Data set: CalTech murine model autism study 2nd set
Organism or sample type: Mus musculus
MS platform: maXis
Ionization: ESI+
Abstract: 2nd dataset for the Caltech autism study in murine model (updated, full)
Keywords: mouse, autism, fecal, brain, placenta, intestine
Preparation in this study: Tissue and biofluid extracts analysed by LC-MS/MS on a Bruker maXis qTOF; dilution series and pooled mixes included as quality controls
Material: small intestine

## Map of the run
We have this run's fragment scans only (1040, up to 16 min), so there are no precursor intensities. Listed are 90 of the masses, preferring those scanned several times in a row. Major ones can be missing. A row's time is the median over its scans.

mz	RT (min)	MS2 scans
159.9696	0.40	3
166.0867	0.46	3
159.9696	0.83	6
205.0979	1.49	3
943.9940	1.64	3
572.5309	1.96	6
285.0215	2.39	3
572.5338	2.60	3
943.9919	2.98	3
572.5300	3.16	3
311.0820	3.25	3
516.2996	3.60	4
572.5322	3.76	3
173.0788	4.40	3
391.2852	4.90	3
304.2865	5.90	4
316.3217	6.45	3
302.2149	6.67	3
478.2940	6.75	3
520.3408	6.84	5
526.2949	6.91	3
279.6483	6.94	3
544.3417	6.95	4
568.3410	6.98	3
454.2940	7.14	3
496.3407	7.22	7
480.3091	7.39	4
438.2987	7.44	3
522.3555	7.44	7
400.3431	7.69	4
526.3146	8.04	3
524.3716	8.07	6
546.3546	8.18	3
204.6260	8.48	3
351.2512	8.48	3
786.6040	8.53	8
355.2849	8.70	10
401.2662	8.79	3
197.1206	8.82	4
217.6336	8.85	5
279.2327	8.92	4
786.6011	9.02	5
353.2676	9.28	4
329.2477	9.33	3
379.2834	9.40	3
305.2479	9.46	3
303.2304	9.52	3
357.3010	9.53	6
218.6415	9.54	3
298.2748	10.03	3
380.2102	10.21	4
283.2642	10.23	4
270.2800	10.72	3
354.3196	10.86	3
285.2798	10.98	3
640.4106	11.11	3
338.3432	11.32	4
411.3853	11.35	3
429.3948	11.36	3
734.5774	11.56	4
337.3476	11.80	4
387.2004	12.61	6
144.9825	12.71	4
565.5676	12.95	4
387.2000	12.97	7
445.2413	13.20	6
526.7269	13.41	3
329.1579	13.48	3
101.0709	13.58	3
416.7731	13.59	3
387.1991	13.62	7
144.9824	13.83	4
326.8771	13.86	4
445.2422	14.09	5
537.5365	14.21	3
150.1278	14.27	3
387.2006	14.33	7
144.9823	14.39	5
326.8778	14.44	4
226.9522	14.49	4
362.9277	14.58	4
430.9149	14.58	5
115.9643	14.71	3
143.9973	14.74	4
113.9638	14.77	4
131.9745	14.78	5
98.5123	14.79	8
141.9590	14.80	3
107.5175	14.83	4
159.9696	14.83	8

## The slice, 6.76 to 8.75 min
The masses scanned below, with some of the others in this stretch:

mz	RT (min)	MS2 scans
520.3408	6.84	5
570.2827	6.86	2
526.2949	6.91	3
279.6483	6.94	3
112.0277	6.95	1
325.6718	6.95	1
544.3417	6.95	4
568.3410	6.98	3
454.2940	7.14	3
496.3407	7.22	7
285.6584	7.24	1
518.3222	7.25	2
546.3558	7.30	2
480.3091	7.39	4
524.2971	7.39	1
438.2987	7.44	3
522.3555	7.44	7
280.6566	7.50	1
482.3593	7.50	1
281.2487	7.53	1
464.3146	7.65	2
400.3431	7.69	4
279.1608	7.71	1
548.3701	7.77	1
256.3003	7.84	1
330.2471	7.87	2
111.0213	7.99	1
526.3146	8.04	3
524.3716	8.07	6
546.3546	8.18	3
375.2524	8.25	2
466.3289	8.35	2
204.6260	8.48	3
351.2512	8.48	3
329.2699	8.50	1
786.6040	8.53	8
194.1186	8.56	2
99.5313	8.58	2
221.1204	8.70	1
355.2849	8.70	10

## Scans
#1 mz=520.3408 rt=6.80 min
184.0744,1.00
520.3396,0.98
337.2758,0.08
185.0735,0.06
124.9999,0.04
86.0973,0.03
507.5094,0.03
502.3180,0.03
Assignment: Probably LPC 18:2, C26H50NO7P, as [M+H]+. Estimated probability 0.81.
Assigned peaks: m/z 184.0744 C5H15NO4P+; m/z 337.2758 C21H37O3+; m/z 520.3396 C26H51NO7P+ precursor

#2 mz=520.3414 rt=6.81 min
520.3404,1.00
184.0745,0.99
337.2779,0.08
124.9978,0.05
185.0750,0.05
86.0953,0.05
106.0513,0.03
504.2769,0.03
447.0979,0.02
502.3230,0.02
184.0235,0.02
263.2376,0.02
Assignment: Probably LPC 18:2, C26H50NO7P, as [M+H]+. Estimated probability 0.80.
Assigned peaks: m/z 86.0953 C5H12N+; m/z 184.0745 C5H15NO4P+; m/z 520.3404 C26H51NO7P+ precursor

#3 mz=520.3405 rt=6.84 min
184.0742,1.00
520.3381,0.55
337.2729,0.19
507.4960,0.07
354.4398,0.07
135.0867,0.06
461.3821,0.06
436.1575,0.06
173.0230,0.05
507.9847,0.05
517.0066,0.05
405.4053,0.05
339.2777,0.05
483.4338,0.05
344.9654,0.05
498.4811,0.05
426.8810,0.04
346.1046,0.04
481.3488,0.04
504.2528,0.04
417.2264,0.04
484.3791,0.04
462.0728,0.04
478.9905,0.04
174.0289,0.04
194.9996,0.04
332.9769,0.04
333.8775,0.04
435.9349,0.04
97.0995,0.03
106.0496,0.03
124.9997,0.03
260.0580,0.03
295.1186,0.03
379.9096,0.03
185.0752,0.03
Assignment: A weak lead: LPC 18:2, C26H50NO7P, [M+H]+. Estimated probability 0.58.
Assigned peaks: m/z 184.0742 C5H15NO4P+; m/z 337.2729 C21H37O3+; m/z 520.3381 C26H51NO7P+ precursor

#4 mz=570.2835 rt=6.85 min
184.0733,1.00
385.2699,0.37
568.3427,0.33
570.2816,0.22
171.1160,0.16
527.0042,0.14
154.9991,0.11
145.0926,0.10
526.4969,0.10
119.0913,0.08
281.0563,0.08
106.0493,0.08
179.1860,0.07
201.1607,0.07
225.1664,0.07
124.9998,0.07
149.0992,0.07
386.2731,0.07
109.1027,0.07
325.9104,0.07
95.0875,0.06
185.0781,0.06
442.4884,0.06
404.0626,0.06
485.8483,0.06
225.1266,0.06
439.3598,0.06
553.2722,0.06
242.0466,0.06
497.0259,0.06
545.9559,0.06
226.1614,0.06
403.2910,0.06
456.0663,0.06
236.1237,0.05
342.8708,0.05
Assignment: Best ion formula, uncertain: C28H45NO9P+. Estimated probability 0.74.
Assigned peaks: m/z 106.0493 C3H8NO3+; m/z 124.9998 C2H6O4P+; m/z 171.1160 C13H15+; m/z 184.0733 C5H15NO4P+; m/z 242.0466 C13H8NO4+; m/z 281.0563 C13H14O5P+; m/z 570.2816 C28H45NO9P+ precursor

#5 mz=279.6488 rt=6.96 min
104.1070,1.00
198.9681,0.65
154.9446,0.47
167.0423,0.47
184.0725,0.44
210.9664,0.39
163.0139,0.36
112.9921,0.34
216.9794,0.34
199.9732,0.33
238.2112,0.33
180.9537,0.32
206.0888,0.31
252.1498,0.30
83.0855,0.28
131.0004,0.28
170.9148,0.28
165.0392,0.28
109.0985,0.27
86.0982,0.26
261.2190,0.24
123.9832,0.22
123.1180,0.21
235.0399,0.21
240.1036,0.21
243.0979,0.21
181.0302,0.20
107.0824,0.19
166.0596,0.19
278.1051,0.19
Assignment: No annotation.

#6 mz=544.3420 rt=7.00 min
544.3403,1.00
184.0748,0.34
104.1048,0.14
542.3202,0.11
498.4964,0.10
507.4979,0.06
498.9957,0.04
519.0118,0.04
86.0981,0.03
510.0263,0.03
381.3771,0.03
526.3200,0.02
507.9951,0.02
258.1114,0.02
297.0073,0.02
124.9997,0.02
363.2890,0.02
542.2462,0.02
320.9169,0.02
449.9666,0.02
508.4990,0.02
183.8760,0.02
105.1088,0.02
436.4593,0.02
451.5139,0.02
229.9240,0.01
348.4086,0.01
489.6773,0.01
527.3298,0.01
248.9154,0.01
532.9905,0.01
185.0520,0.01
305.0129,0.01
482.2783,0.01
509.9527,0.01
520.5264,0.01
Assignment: Probably LPC 20:4, C28H50NO7P, as [M+H]+.

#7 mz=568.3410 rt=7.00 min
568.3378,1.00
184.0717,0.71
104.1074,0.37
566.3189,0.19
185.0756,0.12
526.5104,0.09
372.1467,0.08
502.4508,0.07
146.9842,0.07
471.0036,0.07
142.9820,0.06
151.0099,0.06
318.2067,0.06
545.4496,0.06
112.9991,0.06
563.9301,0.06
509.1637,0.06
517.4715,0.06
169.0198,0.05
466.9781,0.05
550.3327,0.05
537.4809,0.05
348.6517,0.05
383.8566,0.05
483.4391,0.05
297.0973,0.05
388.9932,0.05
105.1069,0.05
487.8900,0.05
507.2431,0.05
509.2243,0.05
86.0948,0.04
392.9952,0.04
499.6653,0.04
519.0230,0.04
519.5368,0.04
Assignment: The ion is C30H51NO7P+.

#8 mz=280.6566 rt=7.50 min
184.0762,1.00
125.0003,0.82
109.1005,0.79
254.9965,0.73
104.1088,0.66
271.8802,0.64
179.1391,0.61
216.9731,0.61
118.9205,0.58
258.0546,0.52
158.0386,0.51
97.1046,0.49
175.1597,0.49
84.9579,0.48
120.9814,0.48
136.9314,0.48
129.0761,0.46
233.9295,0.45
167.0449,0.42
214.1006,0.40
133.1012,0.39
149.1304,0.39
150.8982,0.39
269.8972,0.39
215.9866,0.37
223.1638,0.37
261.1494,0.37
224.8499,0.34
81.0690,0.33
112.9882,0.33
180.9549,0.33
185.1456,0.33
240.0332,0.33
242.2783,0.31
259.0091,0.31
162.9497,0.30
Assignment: Reads as inorganic or metal-containing ion. A better scan would help confirm this. Estimated probability 0.67.

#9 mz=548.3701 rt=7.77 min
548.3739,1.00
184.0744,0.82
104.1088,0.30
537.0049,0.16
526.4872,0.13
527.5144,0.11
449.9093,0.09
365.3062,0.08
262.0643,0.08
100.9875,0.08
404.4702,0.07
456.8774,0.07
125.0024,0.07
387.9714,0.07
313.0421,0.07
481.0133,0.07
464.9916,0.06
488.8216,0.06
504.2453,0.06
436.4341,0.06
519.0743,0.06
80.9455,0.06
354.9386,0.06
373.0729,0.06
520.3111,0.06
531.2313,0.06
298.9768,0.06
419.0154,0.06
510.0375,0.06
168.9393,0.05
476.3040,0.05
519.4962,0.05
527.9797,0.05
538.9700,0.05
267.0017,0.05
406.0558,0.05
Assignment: Probably LPC 20:2, C28H54NO7P, as [M+H]+. Estimated probability 0.74.
Assigned peaks: m/z 100.9875 C3HO4+; m/z 184.0744 C5H15NO4P+; m/z 365.3062 C23H41O3+; m/z 548.3739 C28H55NO7P+ precursor

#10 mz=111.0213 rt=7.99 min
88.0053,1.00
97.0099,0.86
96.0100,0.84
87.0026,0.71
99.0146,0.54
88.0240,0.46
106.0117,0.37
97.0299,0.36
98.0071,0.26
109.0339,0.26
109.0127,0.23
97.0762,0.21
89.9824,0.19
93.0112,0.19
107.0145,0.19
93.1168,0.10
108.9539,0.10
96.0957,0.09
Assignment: Precursor loses H2O to 93.0112.

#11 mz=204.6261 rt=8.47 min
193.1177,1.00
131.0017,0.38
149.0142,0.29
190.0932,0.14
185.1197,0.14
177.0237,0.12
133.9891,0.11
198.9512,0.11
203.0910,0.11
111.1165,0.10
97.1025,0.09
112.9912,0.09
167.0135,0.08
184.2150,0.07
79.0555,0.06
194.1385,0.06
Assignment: Not annotated.

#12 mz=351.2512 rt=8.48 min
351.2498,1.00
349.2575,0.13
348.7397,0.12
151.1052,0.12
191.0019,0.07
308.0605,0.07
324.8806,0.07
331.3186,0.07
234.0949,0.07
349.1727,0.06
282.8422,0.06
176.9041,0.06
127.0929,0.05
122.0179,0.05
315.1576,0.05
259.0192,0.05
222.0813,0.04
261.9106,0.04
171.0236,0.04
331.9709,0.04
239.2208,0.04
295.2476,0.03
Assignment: The ion is C19H36NaO4+. Another ion of the same compound would help confirm this.

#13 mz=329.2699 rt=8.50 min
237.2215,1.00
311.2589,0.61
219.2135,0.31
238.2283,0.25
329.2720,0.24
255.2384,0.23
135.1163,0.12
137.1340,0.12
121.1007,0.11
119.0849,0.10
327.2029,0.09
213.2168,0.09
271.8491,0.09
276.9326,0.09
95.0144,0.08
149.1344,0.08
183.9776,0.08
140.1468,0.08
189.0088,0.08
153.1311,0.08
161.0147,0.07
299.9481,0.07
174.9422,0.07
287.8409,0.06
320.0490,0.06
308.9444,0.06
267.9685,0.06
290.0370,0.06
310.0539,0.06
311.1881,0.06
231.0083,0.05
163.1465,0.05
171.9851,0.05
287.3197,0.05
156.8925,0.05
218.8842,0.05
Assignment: A weak lead: MG 16:1, C19H36O4, [M+H]+. Estimated probability 0.59.
Assigned peaks: m/z 119.0849 C9H11+; m/z 121.1007 C9H13+; m/z 135.1163 C10H15+; m/z 237.2215 C16H29O+; m/z 311.2589 C19H35O3+; m/z 329.2720 C19H37O4+ precursor

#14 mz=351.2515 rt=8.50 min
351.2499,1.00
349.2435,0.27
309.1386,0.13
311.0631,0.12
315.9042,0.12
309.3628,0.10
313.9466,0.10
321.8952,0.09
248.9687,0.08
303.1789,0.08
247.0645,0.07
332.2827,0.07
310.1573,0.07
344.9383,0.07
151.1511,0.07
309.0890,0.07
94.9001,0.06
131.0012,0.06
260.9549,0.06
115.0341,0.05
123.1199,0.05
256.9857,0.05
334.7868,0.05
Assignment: Elutes with scan 13, and together they fit one molecule, C19H36O4, as [M+H]+ there and [M+Na]+ here. So this ion is probably C19H36NaO4+.

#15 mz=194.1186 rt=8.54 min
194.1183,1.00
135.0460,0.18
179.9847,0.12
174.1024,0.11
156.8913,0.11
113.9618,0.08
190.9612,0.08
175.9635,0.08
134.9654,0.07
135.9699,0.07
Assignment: Best ion formula, uncertain: C11H16NO2+. A better scan would help confirm this.

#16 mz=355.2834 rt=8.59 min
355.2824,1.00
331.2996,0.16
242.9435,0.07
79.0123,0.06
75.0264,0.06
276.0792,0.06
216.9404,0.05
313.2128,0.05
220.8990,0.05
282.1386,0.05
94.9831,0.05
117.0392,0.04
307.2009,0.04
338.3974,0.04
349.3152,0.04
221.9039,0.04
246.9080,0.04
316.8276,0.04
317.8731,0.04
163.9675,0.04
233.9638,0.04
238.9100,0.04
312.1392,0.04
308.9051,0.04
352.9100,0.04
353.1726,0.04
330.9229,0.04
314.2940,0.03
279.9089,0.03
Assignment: Best ion formula, uncertain: C21H39O4+. A better scan would help confirm this.

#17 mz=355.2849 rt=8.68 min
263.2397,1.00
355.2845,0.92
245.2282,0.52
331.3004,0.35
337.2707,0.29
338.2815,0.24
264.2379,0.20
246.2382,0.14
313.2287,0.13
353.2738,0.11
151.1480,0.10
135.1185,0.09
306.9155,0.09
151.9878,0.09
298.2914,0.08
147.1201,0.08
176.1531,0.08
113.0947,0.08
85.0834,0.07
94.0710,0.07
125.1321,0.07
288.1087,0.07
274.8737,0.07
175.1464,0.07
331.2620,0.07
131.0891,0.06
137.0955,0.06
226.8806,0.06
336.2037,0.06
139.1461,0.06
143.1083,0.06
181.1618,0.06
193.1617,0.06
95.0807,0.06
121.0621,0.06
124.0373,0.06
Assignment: The ion is C21H39O4+. A better scan would help confirm this.

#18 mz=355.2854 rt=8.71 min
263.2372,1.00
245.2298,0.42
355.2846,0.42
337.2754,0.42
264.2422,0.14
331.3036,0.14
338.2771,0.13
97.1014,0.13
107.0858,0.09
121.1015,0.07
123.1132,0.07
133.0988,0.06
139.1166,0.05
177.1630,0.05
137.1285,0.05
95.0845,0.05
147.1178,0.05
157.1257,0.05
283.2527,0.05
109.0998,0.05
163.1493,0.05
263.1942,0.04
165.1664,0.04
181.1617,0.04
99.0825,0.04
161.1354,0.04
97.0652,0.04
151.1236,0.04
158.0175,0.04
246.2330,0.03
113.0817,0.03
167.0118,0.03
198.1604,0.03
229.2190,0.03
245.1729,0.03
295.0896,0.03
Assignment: Probably MG 18:2, C21H38O4, as [M+H]+. Estimated probability 0.88.
Assigned peaks: m/z 95.0845 C7H11+; m/z 97.1014 C7H13+; m/z 107.0858 C8H11+; m/z 121.1015 C9H13+; m/z 147.1178 C11H15+; m/z 163.1493 C12H19+; m/z 177.1630 C13H21+; m/z 263.2372 C18H31O+; m/z 337.2754 C21H37O3+; m/z 355.2846 C21H39O4+ precursor

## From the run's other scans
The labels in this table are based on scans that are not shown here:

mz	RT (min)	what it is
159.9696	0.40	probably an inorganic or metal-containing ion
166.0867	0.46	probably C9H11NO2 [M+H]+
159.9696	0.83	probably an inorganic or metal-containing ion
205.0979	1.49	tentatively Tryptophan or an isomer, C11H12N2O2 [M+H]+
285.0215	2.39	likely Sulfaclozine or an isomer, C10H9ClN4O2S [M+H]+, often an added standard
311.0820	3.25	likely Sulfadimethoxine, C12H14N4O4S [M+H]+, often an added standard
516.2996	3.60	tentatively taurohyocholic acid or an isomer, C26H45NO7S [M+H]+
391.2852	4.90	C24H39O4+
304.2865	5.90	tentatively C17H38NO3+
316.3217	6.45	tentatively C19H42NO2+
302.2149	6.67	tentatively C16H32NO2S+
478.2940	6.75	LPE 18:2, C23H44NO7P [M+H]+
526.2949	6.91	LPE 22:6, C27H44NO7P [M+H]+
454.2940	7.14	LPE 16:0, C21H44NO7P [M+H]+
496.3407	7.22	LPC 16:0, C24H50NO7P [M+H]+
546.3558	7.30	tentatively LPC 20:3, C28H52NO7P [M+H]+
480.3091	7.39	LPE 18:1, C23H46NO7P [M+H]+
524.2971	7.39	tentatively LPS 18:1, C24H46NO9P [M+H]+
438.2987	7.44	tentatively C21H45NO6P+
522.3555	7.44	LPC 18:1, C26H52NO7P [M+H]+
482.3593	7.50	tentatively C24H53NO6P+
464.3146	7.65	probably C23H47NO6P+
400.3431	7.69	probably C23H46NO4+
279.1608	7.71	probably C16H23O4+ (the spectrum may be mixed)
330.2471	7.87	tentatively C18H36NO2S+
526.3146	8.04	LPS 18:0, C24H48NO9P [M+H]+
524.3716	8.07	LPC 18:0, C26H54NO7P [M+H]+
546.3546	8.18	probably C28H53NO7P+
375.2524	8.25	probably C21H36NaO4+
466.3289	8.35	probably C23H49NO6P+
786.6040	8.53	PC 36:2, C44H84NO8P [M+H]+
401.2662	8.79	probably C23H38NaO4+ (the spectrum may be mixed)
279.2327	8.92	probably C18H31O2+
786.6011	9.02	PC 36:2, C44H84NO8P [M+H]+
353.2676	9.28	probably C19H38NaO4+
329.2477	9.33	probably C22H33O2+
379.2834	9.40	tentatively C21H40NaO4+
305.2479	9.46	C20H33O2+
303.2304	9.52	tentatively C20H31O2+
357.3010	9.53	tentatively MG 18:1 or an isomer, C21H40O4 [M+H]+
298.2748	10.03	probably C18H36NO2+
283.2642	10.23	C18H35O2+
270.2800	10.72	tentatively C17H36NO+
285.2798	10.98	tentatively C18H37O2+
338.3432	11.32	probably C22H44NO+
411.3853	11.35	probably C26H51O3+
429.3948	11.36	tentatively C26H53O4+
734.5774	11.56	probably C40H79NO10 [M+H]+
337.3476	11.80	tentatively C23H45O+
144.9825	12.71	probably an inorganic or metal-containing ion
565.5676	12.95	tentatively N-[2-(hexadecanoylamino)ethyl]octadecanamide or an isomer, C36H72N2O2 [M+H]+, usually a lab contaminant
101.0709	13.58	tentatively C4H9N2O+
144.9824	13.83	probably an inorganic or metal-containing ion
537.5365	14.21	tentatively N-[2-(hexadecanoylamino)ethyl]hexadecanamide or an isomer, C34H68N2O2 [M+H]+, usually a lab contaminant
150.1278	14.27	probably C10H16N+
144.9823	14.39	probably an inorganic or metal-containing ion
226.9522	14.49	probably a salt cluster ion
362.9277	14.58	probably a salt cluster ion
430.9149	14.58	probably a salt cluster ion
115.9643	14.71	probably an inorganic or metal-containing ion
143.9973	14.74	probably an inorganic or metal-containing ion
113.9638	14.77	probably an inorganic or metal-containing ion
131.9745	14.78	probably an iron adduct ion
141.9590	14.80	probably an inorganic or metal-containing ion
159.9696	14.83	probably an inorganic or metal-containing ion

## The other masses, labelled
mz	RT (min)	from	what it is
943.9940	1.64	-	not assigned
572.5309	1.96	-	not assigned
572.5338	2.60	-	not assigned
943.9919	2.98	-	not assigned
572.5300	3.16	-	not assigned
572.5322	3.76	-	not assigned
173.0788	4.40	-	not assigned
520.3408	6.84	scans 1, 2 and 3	likely LPC 18:2, C26H50NO7P [M+H]+
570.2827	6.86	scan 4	tentatively C28H45NO9P+
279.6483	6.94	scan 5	not assigned
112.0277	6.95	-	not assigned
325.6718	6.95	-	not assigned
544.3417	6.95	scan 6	likely LPC 20:4, C28H50NO7P [M+H]+
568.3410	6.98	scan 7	probably C30H51NO7P+
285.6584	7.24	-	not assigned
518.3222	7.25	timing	probably [M+Na]+ of the molecule that gives 496.3407 (LPC 16:0)
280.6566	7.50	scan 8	probably an inorganic or metal-containing ion
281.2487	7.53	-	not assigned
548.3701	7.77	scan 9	likely LPC 20:2, C28H54NO7P [M+H]+
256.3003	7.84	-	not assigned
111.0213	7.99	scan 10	not assigned
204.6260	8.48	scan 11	not assigned
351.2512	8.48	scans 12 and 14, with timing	probably [M+Na]+ of the molecule that gives 329.2699 (tentatively MG 16:1)
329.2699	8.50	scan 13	tentatively MG 16:1, C19H36O4 [M+H]+
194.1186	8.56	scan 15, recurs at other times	tentatively C11H16NO2+ (perhaps background, or a peak's tail)
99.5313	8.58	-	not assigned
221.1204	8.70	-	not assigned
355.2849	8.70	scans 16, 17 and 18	likely MG 18:2, C21H38O4 [M+H]+
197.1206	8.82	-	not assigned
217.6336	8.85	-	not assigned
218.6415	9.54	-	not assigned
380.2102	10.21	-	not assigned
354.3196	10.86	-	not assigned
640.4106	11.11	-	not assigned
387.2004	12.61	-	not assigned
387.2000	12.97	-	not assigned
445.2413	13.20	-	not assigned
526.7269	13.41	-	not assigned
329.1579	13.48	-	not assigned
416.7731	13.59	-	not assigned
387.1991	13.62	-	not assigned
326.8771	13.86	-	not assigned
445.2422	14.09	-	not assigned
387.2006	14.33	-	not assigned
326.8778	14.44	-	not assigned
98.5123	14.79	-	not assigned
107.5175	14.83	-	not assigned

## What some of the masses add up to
- At 7.22 min, 2 masses probably come from one molecule, LPC 16:0 (C24H50NO7P): 496.3407 [M+H]+ and 518.3222 [M+Na]+.
- At 8.50 min, 2 masses probably come from one molecule, tentatively MG 16:1 (C19H36O4): 329.2699 [M+H]+ and 351.2512 [M+Na]+.